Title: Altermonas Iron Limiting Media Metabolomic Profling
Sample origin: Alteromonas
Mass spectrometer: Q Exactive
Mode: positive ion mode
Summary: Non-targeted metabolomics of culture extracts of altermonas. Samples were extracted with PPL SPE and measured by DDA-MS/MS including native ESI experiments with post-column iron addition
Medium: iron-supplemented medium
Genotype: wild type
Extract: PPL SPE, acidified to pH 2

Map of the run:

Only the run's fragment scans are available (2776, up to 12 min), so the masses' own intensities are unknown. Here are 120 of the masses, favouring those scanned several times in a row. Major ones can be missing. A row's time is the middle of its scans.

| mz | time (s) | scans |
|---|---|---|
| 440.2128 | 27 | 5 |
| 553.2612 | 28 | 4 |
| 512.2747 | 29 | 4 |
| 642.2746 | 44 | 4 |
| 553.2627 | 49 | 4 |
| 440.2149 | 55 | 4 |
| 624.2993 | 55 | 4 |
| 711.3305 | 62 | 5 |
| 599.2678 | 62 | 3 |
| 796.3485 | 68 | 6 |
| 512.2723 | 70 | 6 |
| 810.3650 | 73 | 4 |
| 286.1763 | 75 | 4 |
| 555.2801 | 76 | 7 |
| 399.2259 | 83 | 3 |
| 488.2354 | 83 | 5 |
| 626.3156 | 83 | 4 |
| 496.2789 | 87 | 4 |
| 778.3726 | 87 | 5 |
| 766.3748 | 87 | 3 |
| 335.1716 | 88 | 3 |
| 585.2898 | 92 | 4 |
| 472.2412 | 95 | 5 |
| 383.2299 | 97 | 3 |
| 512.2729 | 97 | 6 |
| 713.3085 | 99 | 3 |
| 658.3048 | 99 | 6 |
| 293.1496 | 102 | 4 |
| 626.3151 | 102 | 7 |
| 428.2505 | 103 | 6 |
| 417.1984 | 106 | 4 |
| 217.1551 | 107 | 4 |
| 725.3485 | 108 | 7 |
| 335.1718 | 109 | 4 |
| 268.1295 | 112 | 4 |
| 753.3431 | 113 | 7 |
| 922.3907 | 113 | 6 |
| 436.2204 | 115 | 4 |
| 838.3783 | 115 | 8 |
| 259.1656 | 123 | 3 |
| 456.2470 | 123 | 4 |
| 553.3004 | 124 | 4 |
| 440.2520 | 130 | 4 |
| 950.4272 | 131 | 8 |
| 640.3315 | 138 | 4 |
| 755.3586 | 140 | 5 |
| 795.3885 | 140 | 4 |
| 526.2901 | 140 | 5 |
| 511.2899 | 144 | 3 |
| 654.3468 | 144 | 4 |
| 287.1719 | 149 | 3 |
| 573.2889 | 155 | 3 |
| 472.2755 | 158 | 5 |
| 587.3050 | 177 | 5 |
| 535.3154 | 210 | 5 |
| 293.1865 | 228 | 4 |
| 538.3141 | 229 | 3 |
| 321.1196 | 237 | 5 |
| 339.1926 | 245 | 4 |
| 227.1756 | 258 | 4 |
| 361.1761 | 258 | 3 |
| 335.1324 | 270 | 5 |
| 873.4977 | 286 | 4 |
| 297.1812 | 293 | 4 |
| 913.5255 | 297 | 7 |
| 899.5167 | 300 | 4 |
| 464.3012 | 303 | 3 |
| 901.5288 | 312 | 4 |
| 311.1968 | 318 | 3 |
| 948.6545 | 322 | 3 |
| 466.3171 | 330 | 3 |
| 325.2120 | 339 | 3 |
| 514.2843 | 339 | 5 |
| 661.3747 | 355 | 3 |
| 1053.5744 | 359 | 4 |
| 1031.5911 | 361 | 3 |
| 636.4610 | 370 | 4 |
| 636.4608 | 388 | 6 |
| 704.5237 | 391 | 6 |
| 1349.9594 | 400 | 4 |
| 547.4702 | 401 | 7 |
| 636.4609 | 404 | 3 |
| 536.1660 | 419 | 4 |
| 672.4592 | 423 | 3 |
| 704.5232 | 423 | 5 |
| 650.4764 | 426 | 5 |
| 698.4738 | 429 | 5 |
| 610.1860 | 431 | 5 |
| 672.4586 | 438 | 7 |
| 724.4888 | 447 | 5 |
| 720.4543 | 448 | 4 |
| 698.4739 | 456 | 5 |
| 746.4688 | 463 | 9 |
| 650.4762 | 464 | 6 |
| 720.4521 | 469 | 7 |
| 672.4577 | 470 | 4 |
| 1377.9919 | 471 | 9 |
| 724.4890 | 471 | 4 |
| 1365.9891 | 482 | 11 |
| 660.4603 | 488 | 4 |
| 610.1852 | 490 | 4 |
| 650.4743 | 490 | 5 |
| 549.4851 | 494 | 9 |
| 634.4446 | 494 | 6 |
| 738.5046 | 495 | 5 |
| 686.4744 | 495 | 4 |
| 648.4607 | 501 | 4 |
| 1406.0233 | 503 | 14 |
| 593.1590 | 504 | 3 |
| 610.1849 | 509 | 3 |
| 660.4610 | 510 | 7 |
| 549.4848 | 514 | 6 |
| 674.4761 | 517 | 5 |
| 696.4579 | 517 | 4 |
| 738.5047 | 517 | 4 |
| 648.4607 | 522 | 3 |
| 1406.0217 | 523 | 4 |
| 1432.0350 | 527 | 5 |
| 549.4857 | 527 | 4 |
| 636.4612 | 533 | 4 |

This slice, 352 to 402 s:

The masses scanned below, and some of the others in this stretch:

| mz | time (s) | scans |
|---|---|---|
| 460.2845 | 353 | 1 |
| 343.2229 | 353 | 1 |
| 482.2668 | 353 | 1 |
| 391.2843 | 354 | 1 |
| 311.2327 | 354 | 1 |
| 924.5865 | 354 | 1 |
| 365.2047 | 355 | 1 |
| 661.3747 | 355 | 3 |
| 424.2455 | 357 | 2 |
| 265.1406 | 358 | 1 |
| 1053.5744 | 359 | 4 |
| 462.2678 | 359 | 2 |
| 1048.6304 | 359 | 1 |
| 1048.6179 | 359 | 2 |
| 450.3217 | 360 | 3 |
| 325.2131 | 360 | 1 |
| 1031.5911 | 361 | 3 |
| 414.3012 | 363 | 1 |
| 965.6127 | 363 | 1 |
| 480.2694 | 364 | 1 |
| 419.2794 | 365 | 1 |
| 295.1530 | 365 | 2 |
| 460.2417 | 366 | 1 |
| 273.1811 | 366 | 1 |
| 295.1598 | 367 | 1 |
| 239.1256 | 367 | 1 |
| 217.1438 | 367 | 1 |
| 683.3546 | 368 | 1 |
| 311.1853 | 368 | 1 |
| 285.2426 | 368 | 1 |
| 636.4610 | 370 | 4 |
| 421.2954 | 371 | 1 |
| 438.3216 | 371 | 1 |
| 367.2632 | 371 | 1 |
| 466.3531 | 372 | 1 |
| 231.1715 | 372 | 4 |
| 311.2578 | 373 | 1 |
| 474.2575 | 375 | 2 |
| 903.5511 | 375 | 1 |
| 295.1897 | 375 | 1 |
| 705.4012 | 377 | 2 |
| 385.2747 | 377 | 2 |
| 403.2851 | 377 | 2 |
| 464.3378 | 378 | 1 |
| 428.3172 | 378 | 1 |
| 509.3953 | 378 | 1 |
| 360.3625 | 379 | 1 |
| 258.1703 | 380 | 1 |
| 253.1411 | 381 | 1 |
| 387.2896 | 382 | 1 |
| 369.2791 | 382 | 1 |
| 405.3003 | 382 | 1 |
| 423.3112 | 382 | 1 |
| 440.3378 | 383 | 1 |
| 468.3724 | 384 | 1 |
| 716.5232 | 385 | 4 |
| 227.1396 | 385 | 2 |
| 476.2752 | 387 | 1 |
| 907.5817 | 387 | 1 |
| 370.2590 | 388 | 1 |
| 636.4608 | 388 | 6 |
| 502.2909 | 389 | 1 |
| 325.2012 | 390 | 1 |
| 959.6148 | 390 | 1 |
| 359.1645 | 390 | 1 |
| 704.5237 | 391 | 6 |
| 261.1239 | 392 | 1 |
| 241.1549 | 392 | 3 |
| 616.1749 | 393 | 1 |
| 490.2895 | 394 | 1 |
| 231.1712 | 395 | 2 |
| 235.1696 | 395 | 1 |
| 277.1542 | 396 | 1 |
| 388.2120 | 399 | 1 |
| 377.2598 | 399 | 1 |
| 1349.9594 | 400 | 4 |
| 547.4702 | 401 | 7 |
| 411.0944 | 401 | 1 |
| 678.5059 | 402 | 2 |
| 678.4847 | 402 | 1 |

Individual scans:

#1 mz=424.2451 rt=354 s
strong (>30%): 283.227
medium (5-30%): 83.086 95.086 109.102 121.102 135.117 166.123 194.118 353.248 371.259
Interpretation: Fragments are those of a lysophosphatidylethanolamine. Mass fits LPE 14:1, C19H38NO7P, as [M+H]+. The chain is known only by its carbons and double bonds.
Peak assignments: m/z 283.227 C17H31O3+ loss of C2H8NO4P | m/z 194.118 C11H16NO2+ | m/z 166.123 C10H16NO+ | m/z 135.117 C10H15+ | m/z 121.102 C9H13+ | m/z 109.102 C8H13+ | m/z 95.086 C7H11+ | m/z 83.086 C6H11+

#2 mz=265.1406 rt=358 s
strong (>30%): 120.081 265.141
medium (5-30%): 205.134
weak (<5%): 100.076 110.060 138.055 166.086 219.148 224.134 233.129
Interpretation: Small ions: 100.076 C5H10NO+. No confident formula. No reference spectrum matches.

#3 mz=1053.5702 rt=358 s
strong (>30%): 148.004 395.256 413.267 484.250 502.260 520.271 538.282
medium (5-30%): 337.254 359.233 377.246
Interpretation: Ion formula C52H90N2NaO14S2+; adduct and structure open. Estimated probability 1.00. Likely class: Steroids and steroid derivatives.

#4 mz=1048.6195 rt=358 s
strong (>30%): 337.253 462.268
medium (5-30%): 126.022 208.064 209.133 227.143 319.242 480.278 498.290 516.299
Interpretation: Ion formula C52H94N3O14S2+; adduct and structure open. Another ion of the same compound would help confirm this. Estimated probability 0.97.
Peak assignments: m/z 480.278 C26H42NO5S+ | m/z 227.143 C16H19O+ | m/z 208.064 C7H14NO4S+ | m/z 126.022 C2H8NO3S+

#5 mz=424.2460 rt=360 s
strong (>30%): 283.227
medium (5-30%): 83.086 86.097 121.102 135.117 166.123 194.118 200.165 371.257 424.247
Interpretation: Lipid: LPE 14:1 (C19H38NO7P, [M+H]+). Double-bond position and branching are not determined.
Peak assignments: m/z 424.247 C19H39NO7P+ precursor | m/z 283.227 C17H31O3+ loss of C2H8NO4P | m/z 200.165 C11H22NO2+ | m/z 194.118 C11H16NO2+ | m/z 166.123 C10H16NO+ | m/z 135.117 C10H15+ | m/z 121.102 C9H13+ | m/z 83.086 C6H11+

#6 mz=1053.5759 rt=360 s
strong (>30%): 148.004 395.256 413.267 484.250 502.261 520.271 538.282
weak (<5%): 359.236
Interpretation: Ion formula C52H90N2NaO14S2+; adduct and structure open. Estimated probability 1.00. Likely class: Steroids and steroid derivatives.

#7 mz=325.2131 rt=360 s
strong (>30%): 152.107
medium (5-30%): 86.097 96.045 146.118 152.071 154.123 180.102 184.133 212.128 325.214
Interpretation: Tentative composition C17H29N2O4+. Estimated probability 0.76.
Peak assignments: m/z 325.214 C17H29N2O4+ precursor | m/z 212.128 C11H18NO3+ loss of C6H11NO | m/z 184.133 C10H18NO2+ loss of C7H11NO2 | m/z 180.102 C10H14NO2+ loss of C7H15NO2 | m/z 154.123 C9H16NO+ loss of C8H13NO3 | m/z 152.107 C9H14NO+ loss of C8H15NO3 | m/z 152.071 C8H10NO2+ loss of C9H19NO2 | m/z 146.118 C7H16NO2+ loss of C10H13NO2 | m/z 96.045 C5H6NO+ | m/z 86.097 C5H12N+

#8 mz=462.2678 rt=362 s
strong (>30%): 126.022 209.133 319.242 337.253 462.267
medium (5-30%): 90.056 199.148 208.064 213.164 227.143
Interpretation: Tentative composition C26H40NO4S+. Estimated probability 0.64.
Peak assignments: m/z 462.267 C26H40NO4S+ precursor | m/z 337.253 C24H33O+ loss of C2H7NO3S | m/z 319.242 C24H31+ | m/z 227.143 C16H19O+ | m/z 213.164 C16H21+ | m/z 209.133 C16H17+ | m/z 208.064 C7H14NO4S+ | m/z 199.148 C15H19+ | m/z 126.022 C2H8NO3S+ | m/z 90.056 C3H8NO2+

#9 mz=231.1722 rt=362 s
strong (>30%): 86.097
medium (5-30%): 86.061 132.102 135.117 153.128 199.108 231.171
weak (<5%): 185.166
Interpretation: Small ions: 153.128 C10H17O+, 135.117 C10H15+, 132.102 C6H14NO2+, 86.097 C5H12N+, 86.061 C4H8NO+. Commonly read as 86.097 (leucine or isoleucine immonium), though other structures fit. No confident formula. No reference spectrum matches.

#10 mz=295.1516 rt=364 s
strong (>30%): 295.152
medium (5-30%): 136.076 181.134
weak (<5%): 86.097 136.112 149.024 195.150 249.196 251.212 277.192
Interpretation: Small ions: 136.112 C9H14N+, 136.076 C8H10NO+, 86.097 C5H12N+. Commonly read as 136.076 (tyrosine immonium), 86.097 (leucine or isoleucine immonium), though other structures fit. No confident formula. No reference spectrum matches.

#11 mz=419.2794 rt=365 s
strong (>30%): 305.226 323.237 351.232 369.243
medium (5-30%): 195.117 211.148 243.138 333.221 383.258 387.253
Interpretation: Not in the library, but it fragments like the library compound (CC(C)C(C)OC(=O)CCC(C)C1CCC2C3C(=O)CC4CC(O)CCC4(C)C3CC(=O)C12C) offset by -56.0626 = -C4H8. 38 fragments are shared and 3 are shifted. Formula C25H38O5, [M+H]+.
Peak assignments: m/z 387.253 C24H35O4+ loss of CH4O | m/z 383.258 C25H35O3+ loss of 2 H2O | m/z 369.243 C24H33O3+ | m/z 351.232 C24H31O2+ | m/z 333.221 C24H29O+ | m/z 323.237 C23H31O+ | m/z 305.226 C23H29+ | m/z 243.138 C16H19O2+ loss of C9H20O3 | m/z 211.148 C16H19+ | m/z 195.117 C15H15+

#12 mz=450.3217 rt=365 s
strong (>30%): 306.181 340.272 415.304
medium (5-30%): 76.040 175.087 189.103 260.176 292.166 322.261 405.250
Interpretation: Ion formula C26H44NO5+; adduct and structure open. This scan alone may not settle the call.

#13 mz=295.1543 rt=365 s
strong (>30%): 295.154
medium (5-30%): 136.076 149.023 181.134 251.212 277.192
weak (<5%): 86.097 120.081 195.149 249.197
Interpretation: Small ions: 136.076 C8H10NO+, 120.081 C8H10N+, 86.097 C5H12N+. Commonly read as 136.076 (tyrosine immonium), 120.081 (phenylalanine immonium), 86.097 (leucine or isoleucine immonium), though other structures fit. No confident formula. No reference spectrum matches.

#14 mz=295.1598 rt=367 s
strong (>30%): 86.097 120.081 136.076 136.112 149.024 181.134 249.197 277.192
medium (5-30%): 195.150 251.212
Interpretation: Small ions: 136.112 C9H14N+, 136.076 C8H10NO+, 120.081 C8H10N+, 86.097 C5H12N+. Commonly read as 136.076 (tyrosine immonium), 120.081 (phenylalanine immonium), 86.097 (leucine or isoleucine immonium), though other structures fit. No confident formula. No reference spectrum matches.

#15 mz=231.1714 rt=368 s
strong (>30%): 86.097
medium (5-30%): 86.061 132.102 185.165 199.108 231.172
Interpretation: Tentatively H-Ile-Val-OH, CCC(C)C(N)C(=O)NC(C(=O)O)C(C)C or a related isomer (C11H22N2O3, [M+H]+). Estimated probability 0.55. Likely class: Carboxylic acids and derivatives.
Possible structures for C11H22N2O3 [M+H]+ (probability): H-Ile-Val-OH, CCC(C)C(N)C(=O)NC(C(=O)O)C(C)C, p=0.25 | Leucylvaline, CC(C)CC(N)C(=O)NC(C(=O)O)C(C)C, p=0.06 | none of these, p=0.69
Peak assignments: m/z 231.172 C11H23N2O3+ precursor | m/z 185.165 C10H21N2O+ loss of CH2O2 | m/z 132.102 C6H14NO2+ loss of C5H9NO | m/z 86.097 C5H12N+ loss of C6H11NO3 | m/z 86.061 C4H8NO+ loss of C7H15NO2

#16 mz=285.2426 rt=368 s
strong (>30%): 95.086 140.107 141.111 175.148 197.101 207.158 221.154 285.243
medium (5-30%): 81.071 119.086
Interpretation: Small ions: 95.086 C7H11+, 81.071 C6H9+. No confident formula. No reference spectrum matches.

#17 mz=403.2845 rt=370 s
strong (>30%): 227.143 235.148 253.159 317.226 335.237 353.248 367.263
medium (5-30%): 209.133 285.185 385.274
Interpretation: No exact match. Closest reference: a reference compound, CC(C=CC(=O)O)C1CCC2C3C(O)C(O)C4CC(O)CCC4(C)C3CCC12C ([M+H-H2O]+ 389.2686), shifted by +14.0157 (+CH2). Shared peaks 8, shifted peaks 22. Ion formula C25H39O4+. The link is tentative.
Peak assignments: m/z 367.263 C25H35O2+ loss of 2 H2O | m/z 353.248 C24H33O2+ | m/z 335.237 C24H31O+ | m/z 317.226 C24H29+ | m/z 285.185 C19H25O2+ loss of C6H14O2 | m/z 227.143 C16H19O+ loss of C9H20O3 | m/z 209.133 C16H17+

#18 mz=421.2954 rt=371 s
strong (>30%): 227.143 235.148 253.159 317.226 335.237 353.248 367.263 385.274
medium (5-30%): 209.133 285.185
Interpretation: Tentatively COC(=O)CCC(C)C1CCC2C3C(=O)CC4CC(O)CCC4(C)C3CC(O)C12C or a related isomer (C25H40O5, [M+H]+). Estimated probability 0.51. Likely class: Steroids and steroid derivatives.
Possible structures (probability): COC(=O)CCC(C)C1CCC2C3C(=O)CC4CC(O)CCC4(C)C3CC(O)C12C as [M+H]+, p=0.40 | COC(=O)CCC(C)C1CC(O)C2C3C(O)CC4CC(O)CCC4(C)C3CC(O)C12C as [M+H-H2O]+, p=0.07 | none of these, p=0.53
Peak assignments: m/z 385.274 C25H37O3+ loss of 2 H2O | m/z 367.263 C25H35O2+ loss of 3 H2O | m/z 353.248 C24H33O2+ | m/z 335.237 C24H31O+ | m/z 317.226 C24H29+ | m/z 227.143 C16H19O+ | m/z 209.133 C16H17+

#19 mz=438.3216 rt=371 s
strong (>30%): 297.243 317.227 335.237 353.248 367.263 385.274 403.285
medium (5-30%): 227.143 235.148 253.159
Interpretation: Appears at about the same time as scan 18, and the two masses fit one molecule, C25H40O5, as [M+H]+ there and [M+NH4]+ here. [M+NH4]+ of C25H40O5; best candidate, uncertain: COC(=O)CCC(C)C1CCC2C3C(=O)CC4CC(O)CCC4(C)C3CC(O)C12C. Estimated probability 0.65. Likely class: Steroids and steroid derivatives.
Possible structures for C25H40O5 [M+NH4]+ (probability): COC(=O)CCC(C)C1CCC2C3C(=O)CC4CC(O)CCC4(C)C3CC(O)C12C, p=0.65 | none of these, p=0.35
Peak assignments: m/z 403.285 C25H39O4+ loss of H2O + NH3 | m/z 385.274 C25H37O3+ loss of 2 H2O + NH3 | m/z 367.263 C25H35O2+ | m/z 353.248 C24H33O2+ | m/z 335.237 C24H31O+ | m/z 297.243 C18H33O3+ loss of C7H11NO2 | m/z 235.148 C18H19+ | m/z 227.143 C16H19O+

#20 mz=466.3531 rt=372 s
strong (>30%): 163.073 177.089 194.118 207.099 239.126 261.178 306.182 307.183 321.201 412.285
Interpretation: No confident formula. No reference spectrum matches.

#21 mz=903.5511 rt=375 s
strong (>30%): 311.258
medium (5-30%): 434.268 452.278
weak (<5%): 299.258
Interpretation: Tentative composition C42H85N2O14P2+. Estimated probability 0.82. Likely class: Glycerophospholipids.
Peak assignments: m/z 452.278 C21H43NO7P+ | m/z 311.258 C19H35O3+ | m/z 299.258 C18H35O3+

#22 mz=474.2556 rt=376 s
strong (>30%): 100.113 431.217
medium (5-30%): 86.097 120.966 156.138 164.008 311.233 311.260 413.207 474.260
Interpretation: Small ions: 156.138 C9H18NO+, 100.113 C6H14N+, 86.097 C5H12N+. No confident formula. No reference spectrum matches.

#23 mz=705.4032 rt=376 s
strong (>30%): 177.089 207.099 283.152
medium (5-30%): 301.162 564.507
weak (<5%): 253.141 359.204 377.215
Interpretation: Candidate ion formulas, none certain: C33H62NaO14+ 0.38. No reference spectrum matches.

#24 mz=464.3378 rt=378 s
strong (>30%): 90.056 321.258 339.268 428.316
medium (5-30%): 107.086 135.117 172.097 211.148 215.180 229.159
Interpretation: Neutral formula C27H45NO5 ([M+H]+); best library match Ala-DCA, SMILES CC(NC(=O)CCC(C)C1CCC2C3CCC4CC(O)CCC4(C)C3CC(O)C12C)C(=O)O. Alternative with the same formula: Ala-HDCA (CC(NC(=O)CCC(C)C1CCC2C3CC(O)C4CC(O)CCC4(C)C3CCC12C)C(=O)O).
Peak assignments: m/z 428.316 C27H42NO3+ loss of 2 H2O | m/z 339.268 C24H35O+ | m/z 321.258 C24H33+ | m/z 229.159 C16H21O+ | m/z 215.180 C16H23+ | m/z 211.148 C16H19+ | m/z 172.097 C8H14NO3+ | m/z 135.117 C10H15+ | m/z 107.086 C8H11+ | m/z 90.056 C3H8NO2+

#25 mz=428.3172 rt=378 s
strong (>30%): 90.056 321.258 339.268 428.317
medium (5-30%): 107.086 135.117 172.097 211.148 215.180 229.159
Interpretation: Elutes with scan 24, and the two masses fit one molecule, C27H45NO5, as [M+H]+ there and [M+H-2H2O]+ here. That would make the ion C27H42NO3+.
Peak assignments: m/z 428.317 C27H42NO3+ precursor | m/z 339.268 C24H35O+ loss of C3H7NO2 | m/z 321.258 C24H33+ loss of C3H9NO3 | m/z 229.159 C16H21O+ loss of C11H21NO2 | m/z 215.180 C16H23+ | m/z 211.148 C16H19+ | m/z 172.097 C8H14NO3+ | m/z 135.117 C10H15+ | m/z 107.086 C8H11+ | m/z 90.056 C3H8NO2+

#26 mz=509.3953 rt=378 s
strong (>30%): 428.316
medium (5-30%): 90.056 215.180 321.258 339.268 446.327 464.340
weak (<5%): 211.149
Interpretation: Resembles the [M+NH4]+ spectrum of Ala-DCA (CC(NC(=O)CCC(C)C1CCC2C3CCC4CC(O)CCC4(C)C3CC(O)C12C)C(=O)O, m/z 481.3636); the precursor differs by +C2H4. (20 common, 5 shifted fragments) Ion C29H53N2O5+, neutral C29H49NO5. Treat the relationship as a lead only.
Peak assignments: m/z 446.327 C27H44NO4+ | m/z 428.316 C27H42NO3+ | m/z 215.180 C16H23+ | m/z 211.149 C16H19+ | m/z 90.056 C3H8NO2+

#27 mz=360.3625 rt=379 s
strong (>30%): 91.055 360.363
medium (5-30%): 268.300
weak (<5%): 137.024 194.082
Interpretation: Ion formula C25H46N+; adduct and structure open. Estimated probability 1.00. Likely class: Benzene and substituted derivatives.
Peak assignments: m/z 360.363 C25H46N+ precursor | m/z 268.300 C18H38N+ loss of C7H8 | m/z 91.055 C7H7+

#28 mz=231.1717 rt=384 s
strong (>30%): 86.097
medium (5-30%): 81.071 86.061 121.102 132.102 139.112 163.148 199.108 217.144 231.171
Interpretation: Ion C11H23N2O3+, likely [M+H]+ of C11H22N2O3; structure open. Estimated probability 0.85. Likely class: Carboxylic acids and derivatives.
Peak assignments: m/z 231.171 C11H23N2O3+ precursor | m/z 139.112 C9H15O+ loss of C2H8N2O2 | m/z 132.102 C6H14NO2+ loss of C5H9NO | m/z 121.102 C9H13+ | m/z 86.097 C5H12N+ loss of C6H11NO3 | m/z 86.061 C4H8NO+ loss of C7H15NO2 | m/z 81.071 C6H9+ loss of C5H14N2O3

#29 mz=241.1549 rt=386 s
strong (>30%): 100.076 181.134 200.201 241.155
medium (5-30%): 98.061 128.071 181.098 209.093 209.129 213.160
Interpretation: Ion C12H21N2O3+, likely [M+H]+ of C12H20N2O3; structure open. Estimated probability 0.78.
Possible structures for C12H20N2O3 [M+H]+ (probability): Methylcordysinin A, COC1CCC2C(=O)NC(CC(C)C)C(=O)N12, p=0.13 | Gallaecimonamide B, COC12CCCN1C(=O)C(CC(C)C)NC2=O, p=0.12 | none of these, p=0.75
Peak assignments: m/z 241.155 C12H21N2O3+ precursor | m/z 213.160 C11H21N2O2+ loss of CO | m/z 209.129 C11H17N2O2+ loss of CH4O | m/z 181.134 C10H17N2O+ loss of C2H4O2 | m/z 181.098 C9H13N2O2+ loss of C3H8O | m/z 128.071 C6H10NO2+ loss of C6H11NO | m/z 100.076 C5H10NO+ loss of C7H11NO2 | m/z 98.061 C5H8NO+ loss of C7H13NO2

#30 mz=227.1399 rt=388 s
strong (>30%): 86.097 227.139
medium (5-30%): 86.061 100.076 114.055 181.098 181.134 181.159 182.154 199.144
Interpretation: Ion C11H19N2O3+, likely [M+H]+ of C11H18N2O3; structure open. Estimated probability 0.83. Likely class: Carboxylic acids and derivatives.
Possible structures for C11H18N2O3 [M+H]+ (probability): cyclo(L-Leu-L-4-Hyp), CC(C)CC1NC(=O)C2CC(O)CN2C1=O, p=0.15 | CC(C)CC1NC(=O)C2C(O)CCN2C1=O, p=0.11 | CCC(C)C1NC(=O)C2CC(O)CN2C1=O, p=0.06 | CCC(C)C1NC(=O)C2C(O)CCN2C1=O, p=0.04 | CC(C)CC1N=C(O)C2CCC(O)N2C1=O, p=0.03 | none of these, p=0.61
Peak assignments: m/z 227.139 C11H19N2O3+ precursor | m/z 199.144 C10H19N2O2+ loss of CO | m/z 181.134 C10H17N2O+ loss of CH2O2 | m/z 181.098 C9H13N2O2+ loss of C2H6O | m/z 114.055 C5H8NO2+ loss of C6H11NO | m/z 100.076 C5H10NO+ loss of C6H9NO2 | m/z 86.097 C5H12N+ loss of C6H7NO3 | m/z 86.061 C4H8NO+ loss of C7H11NO2

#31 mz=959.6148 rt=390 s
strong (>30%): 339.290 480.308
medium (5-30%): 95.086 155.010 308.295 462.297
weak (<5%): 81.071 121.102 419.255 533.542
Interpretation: Tentative composition C46H93N2O14P2+. Estimated probability 0.77. Likely class: Glycerophospholipids.
Peak assignments: m/z 533.542 C35H69N2O+ | m/z 462.297 C23H45NO6P+ | m/z 339.290 C21H39O3+ | m/z 308.295 C20H38NO+ | m/z 155.010 C3H8O5P+ | m/z 121.102 C9H13+ | m/z 95.086 C7H11+ | m/z 81.071 C6H9+

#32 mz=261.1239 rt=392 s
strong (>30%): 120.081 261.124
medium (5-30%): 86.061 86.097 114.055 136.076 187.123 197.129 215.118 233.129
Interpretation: Ion formula C14H17N2O3+; adduct and structure open. Estimated probability 1.00. Likely class: Carboxylic acids and derivatives.
Peak assignments: m/z 261.124 C14H17N2O3+ precursor | m/z 233.129 C13H17N2O2+ loss of CO | m/z 215.118 C13H15N2O+ loss of CH2O2 | m/z 187.123 C12H15N2+ loss of C2H2O3 | m/z 136.076 C8H10NO+ loss of C6H7NO2 | m/z 120.081 C8H10N+ loss of C6H7NO3 | m/z 114.055 C5H8NO2+ loss of C9H9NO | m/z 86.097 C5H12N+ loss of C9H5NO3 | m/z 86.061 C4H8NO+ loss of C10H9NO2

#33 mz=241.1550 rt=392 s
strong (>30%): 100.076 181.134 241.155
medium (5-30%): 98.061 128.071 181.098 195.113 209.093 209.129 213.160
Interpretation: Ion C12H21N2O3+, likely [M+H]+ of C12H20N2O3; structure open. Estimated probability 0.86. Likely class: Carboxylic acids and derivatives.
Possible structures for C12H20N2O3 [M+H]+ (probability): Gallaecimonamide B, COC12CCCN1C(=O)C(CC(C)C)NC2=O, p=0.21 | Methylcordysinin A, COC1CCC2C(=O)NC(CC(C)C)C(=O)N12, p=0.13 | none of these, p=0.66
Peak assignments: m/z 241.155 C12H21N2O3+ precursor | m/z 213.160 C11H21N2O2+ loss of CO | m/z 209.129 C11H17N2O2+ loss of CH4O | m/z 195.113 C10H15N2O2+ loss of C2H6O | m/z 181.134 C10H17N2O+ loss of C2H4O2 | m/z 181.098 C9H13N2O2+ loss of C3H8O | m/z 128.071 C6H10NO2+ loss of C6H11NO | m/z 100.076 C5H10NO+ loss of C7H11NO2 | m/z 98.061 C5H8NO+ loss of C7H13NO2

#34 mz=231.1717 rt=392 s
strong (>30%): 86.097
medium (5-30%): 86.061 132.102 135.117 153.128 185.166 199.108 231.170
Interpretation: Ion C11H23N2O3+, likely [M+H]+ of C11H22N2O3; structure open. Estimated probability 0.98. Likely class: Carboxylic acids and derivatives.
Peak assignments: m/z 231.170 C11H23N2O3+ precursor | m/z 185.166 C10H21N2O+ loss of CH2O2 | m/z 153.128 C10H17O+ loss of CH6N2O2 | m/z 135.117 C10H15+ | m/z 132.102 C6H14NO2+ loss of C5H9NO | m/z 86.097 C5H12N+ loss of C6H11NO3 | m/z 86.061 C4H8NO+ loss of C7H15NO2

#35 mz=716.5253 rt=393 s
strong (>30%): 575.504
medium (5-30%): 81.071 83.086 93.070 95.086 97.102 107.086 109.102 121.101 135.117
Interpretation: Fragments are those of a phosphatidylethanolamine. Mass fits PE 34:2, C39H74NO8P, as [M+H]+.
Peak assignments: m/z 575.504 C37H67O4+ loss of C2H8NO4P | m/z 135.117 C10H15+ | m/z 121.101 C9H13+ | m/z 109.102 C8H13+ | m/z 107.086 C8H11+ | m/z 97.102 C7H13+ | m/z 95.086 C7H11+ | m/z 93.070 C7H9+ | m/z 83.086 C6H11+ | m/z 81.071 C6H9+

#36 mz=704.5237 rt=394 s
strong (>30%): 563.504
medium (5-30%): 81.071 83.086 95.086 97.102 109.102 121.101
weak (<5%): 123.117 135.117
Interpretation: Fragments are those of a phosphatidylethanolamine. Mass fits PE 33:1, C38H74NO8P, as [M+H]+.
Peak assignments: m/z 563.504 C36H67O4+ loss of C2H8NO4P | m/z 135.117 C10H15+ | m/z 123.117 C9H15+ | m/z 121.101 C9H13+ | m/z 109.102 C8H13+ | m/z 97.102 C7H13+ | m/z 95.086 C7H11+ | m/z 83.086 C6H11+ | m/z 81.071 C6H9+

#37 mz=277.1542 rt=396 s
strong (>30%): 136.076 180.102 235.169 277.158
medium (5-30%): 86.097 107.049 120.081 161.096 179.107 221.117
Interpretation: Small ions: 136.076 C8H10NO+, 120.081 C8H10N+, 107.049 C7H7O+, 86.097 C5H12N+. Commonly read as 136.076 (tyrosine immonium), 120.081 (phenylalanine immonium), though other structures fit. No confident formula. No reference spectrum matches.

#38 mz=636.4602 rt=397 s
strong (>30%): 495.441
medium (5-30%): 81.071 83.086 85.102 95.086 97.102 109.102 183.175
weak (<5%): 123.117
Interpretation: Lipid: PE 28:0 (C33H66NO8P, [M+H]+).
Peak assignments: m/z 495.441 C31H59O4+ loss of C2H8NO4P | m/z 183.175 C12H23O+ | m/z 123.117 C9H15+ | m/z 109.102 C8H13+ | m/z 97.102 C7H13+ | m/z 95.086 C7H11+ | m/z 85.102 C6H13+ | m/z 83.086 C6H11+ | m/z 81.071 C6H9+

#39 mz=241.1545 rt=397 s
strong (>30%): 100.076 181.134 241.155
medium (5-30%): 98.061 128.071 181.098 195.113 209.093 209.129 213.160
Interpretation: Ion C12H21N2O3+, likely [M+H]+ of C12H20N2O3; structure open. Estimated probability 0.85. Likely class: Carboxylic acids and derivatives.
Possible structures for C12H20N2O3 [M+H]+ (probability): Gallaecimonamide B, COC12CCCN1C(=O)C(CC(C)C)NC2=O, p=0.21 | Methylcordysinin A, COC1CCC2C(=O)NC(CC(C)C)C(=O)N12, p=0.13 | none of these, p=0.66
Peak assignments: m/z 241.155 C12H21N2O3+ precursor | m/z 213.160 C11H21N2O2+ loss of CO | m/z 209.129 C11H17N2O2+ loss of CH4O | m/z 195.113 C10H15N2O2+ loss of C2H6O | m/z 181.134 C10H17N2O+ loss of C2H4O2 | m/z 181.098 C9H13N2O2+ loss of C3H8O | m/z 128.071 C6H10NO2+ loss of C6H11NO | m/z 100.076 C5H10NO+ loss of C7H11NO2 | m/z 98.061 C5H8NO+ loss of C7H13NO2

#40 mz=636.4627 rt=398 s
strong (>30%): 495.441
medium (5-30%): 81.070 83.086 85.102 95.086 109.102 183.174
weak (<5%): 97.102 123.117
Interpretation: phosphatidylethanolamine; PE 28:0; C33H66NO8P; [M+H]+. Only the total of carbons and double bonds is known.
Peak assignments: m/z 495.441 C31H59O4+ loss of C2H8NO4P | m/z 183.174 C12H23O+ | m/z 123.117 C9H15+ | m/z 109.102 C8H13+ | m/z 97.102 C7H13+ | m/z 95.086 C7H11+ | m/z 85.102 C6H13+ | m/z 83.086 C6H11+ | m/z 81.070 C6H9+

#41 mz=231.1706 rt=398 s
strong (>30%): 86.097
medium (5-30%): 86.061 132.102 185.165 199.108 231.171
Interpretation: Tentatively H-Ile-Val-OH, CCC(C)C(N)C(=O)NC(C(=O)O)C(C)C or a related isomer (C11H22N2O3, [M+H]+). Estimated probability 0.55. Likely class: Carboxylic acids and derivatives.
Possible structures for C11H22N2O3 [M+H]+ (probability): H-Ile-Val-OH, CCC(C)C(N)C(=O)NC(C(=O)O)C(C)C, p=0.25 | Leucylvaline, CC(C)CC(N)C(=O)NC(C(=O)O)C(C)C, p=0.06 | none of these, p=0.69
Peak assignments: m/z 231.171 C11H23N2O3+ precursor | m/z 185.165 C10H21N2O+ loss of CH2O2 | m/z 132.102 C6H14NO2+ loss of C5H9NO | m/z 86.097 C5H12N+ loss of C6H11NO3 | m/z 86.061 C4H8NO+ loss of C7H15NO2

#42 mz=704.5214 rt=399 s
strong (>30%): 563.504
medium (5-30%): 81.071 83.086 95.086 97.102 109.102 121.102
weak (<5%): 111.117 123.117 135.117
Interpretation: Lipid: PE 33:1 (C38H74NO8P, [M+H]+).
Peak assignments: m/z 563.504 C36H67O4+ loss of C2H8NO4P | m/z 135.117 C10H15+ | m/z 123.117 C9H15+ | m/z 121.102 C9H13+ | m/z 111.117 C8H15+ | m/z 109.102 C8H13+ | m/z 97.102 C7H13+ | m/z 95.086 C7H11+ | m/z 83.086 C6H11+ | m/z 81.071 C6H9+

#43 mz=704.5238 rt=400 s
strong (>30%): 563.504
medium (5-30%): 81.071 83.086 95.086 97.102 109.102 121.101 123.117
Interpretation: Level 3: PE 33:1 | C38H74NO8P | [M+H]+.
Peak assignments: m/z 563.504 C36H67O4+ loss of C2H8NO4P | m/z 123.117 C9H15+ | m/z 121.101 C9H13+ | m/z 109.102 C8H13+ | m/z 97.102 C7H13+ | m/z 95.086 C7H11+ | m/z 83.086 C6H11+ | m/z 81.071 C6H9+

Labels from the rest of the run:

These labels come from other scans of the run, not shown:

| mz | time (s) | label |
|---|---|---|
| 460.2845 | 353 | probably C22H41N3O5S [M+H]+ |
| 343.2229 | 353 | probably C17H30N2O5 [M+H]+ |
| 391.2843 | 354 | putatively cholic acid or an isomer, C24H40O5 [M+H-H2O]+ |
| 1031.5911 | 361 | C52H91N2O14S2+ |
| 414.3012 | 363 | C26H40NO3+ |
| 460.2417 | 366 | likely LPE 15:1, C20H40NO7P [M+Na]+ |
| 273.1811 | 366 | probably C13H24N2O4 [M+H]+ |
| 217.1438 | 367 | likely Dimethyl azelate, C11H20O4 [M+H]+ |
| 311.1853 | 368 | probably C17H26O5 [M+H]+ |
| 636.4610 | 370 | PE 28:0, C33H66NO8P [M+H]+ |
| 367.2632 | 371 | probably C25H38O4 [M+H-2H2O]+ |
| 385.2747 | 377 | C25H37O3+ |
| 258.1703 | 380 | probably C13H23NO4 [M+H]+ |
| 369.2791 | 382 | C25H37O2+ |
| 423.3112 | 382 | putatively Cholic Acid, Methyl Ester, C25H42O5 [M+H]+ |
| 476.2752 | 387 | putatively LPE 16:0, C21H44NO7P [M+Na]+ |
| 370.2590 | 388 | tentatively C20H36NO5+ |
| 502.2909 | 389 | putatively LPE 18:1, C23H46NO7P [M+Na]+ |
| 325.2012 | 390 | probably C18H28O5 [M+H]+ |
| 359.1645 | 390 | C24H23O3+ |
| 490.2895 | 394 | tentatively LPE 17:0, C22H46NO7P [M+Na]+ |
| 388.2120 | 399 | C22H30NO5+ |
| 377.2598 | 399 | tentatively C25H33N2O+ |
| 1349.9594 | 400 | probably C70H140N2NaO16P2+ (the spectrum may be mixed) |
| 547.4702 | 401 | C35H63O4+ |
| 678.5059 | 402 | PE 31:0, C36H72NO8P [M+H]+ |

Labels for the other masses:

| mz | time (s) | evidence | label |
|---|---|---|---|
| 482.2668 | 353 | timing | probably [M+Na]+ of the molecule that gives 460.2845 (C22H41N3O5S) |
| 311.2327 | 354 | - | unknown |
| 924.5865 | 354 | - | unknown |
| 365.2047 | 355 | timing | probably [M+Na]+ of the molecule that gives 343.2229 (C17H30N2O5) |
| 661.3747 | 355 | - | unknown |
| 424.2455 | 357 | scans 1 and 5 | LPE 14:1, C19H38NO7P [M+H]+ |
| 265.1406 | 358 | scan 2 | unknown |
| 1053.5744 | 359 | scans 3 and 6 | C52H90N2NaO14S2+ |
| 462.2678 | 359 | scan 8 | tentatively C26H40NO4S+ |
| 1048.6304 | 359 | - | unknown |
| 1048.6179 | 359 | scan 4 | probably C52H94N3O14S2+ |
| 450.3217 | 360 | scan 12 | probably C26H44NO5+ |
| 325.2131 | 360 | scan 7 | tentatively C17H29N2O4+ |
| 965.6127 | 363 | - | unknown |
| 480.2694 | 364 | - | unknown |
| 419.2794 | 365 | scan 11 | probably C25H38O5 [M+H]+ |
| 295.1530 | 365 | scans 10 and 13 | unknown |
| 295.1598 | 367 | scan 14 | unknown |
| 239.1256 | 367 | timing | probably [M+Na]+ of the molecule that gives 217.1438 (likely Dimethyl azelate) |
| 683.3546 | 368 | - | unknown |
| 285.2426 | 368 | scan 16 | unknown |
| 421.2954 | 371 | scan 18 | tentatively COC(=O)CCC(C)C1CCC2C3C(=O)CC4CC(O)CCC4(C)C3CC(O)C12C or an isomer, C25H40O5 [M+H]+ |
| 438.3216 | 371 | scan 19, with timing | probably [M+NH4]+ of the molecule that gives 421.2954 (C25H40O5) |
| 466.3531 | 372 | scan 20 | unknown |
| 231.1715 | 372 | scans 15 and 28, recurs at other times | tentatively H-Ile-Val-OH or an isomer, C11H22N2O3 [M+H]+ (perhaps background, or a peak's tail) |
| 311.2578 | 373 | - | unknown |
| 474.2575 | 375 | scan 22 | unknown |
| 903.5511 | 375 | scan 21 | tentatively C42H85N2O14P2+ |
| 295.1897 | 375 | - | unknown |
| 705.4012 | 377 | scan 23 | unknown |
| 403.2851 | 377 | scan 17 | C25H39O4+ |
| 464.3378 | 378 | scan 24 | putatively Ala-DCA or an isomer, C27H45NO5 [M+H]+ |
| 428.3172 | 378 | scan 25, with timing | probably [M+H-2H2O]+ of the molecule that gives 464.3378 (putatively Ala-DCA or an isomer) |
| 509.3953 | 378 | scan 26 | probably C29H49NO5 [M+NH4]+ |
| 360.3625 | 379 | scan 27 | C25H46N+ |
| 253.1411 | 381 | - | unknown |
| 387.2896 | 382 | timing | probably [M+H-2H2O]+ of the molecule that gives 423.3112 (putatively Cholic Acid, Methyl Ester) |
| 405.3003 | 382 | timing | probably [M+H-H2O]+ of the molecule that gives 423.3112 (putatively Cholic Acid, Methyl Ester) |
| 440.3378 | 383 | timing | probably [M+NH4]+ of the molecule that gives 423.3112 (putatively Cholic Acid, Methyl Ester) |
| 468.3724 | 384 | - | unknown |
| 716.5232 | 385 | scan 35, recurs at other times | PE 34:2, C39H74NO8P [M+H]+ (perhaps background, or a peak's tail) |
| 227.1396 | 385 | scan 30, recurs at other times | probably C11H18N2O3 [M+H]+ (perhaps background, or a peak's tail) |
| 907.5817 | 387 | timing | probably [2M+H]+ of the molecule that gives 476.2752 (putatively LPE 16:0) |
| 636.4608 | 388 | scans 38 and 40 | PE 28:0, C33H66NO8P [M+H]+ |
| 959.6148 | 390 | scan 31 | tentatively C46H93N2O14P2+ |
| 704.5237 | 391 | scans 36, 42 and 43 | PE 33:1, C38H74NO8P [M+H]+ |
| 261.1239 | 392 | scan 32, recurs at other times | C14H17N2O3+ (perhaps background, or a peak's tail) |
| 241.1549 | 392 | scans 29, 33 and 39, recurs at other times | probably C12H20N2O3 [M+H]+ (perhaps background, or a peak's tail) |
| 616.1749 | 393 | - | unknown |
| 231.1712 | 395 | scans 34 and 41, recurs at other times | tentatively H-Ile-Val-OH or an isomer, C11H22N2O3 [M+H]+ (perhaps background, or a peak's tail) |
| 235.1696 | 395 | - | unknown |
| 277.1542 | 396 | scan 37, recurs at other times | unknown (perhaps background, or a peak's tail) |
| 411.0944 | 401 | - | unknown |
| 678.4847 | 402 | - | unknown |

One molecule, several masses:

- At 353 s, 2 masses probably come from one molecule, C22H41N3O5S: 460.2845 [M+H]+ and 482.2668 [M+Na]+.
- At 353 s, 2 masses probably come from one molecule, C17H30N2O5: 343.2229 [M+H]+ and 365.2047 [M+Na]+.
- At 367 s, 2 masses probably come from one molecule, likely Dimethyl azelate (C11H20O4): 217.1438 [M+H]+ and 239.1256 [M+Na]+.
- At 371 s, 2 masses probably come from one molecule, tentatively COC(=O)CCC(C)C1CCC2C3C(=O)CC4CC(O)CCC4(C)C3CC(O)C12C or an isomer (C25H40O5): 421.2954 [M+H]+ and 438.3216 [M+NH4]+.
- At 378 s, 2 masses probably come from one molecule, putatively Ala-DCA or an isomer (C27H45NO5): 464.3378 [M+H]+ and 428.3172 [M+H-2H2O]+.
- At 382 s, 4 masses probably come from one molecule, putatively Cholic Acid, Methyl Ester (C25H42O5): 423.3112 [M+H]+, 440.3378 [M+NH4]+, 405.3003 [M+H-H2O]+ and 387.2896 [M+H-2H2O]+.
- At 387 s, 2 masses probably come from one molecule, putatively LPE 16:0 (C21H44NO7P): 476.2752 [M+Na]+ and 907.5817 [2M+H]+.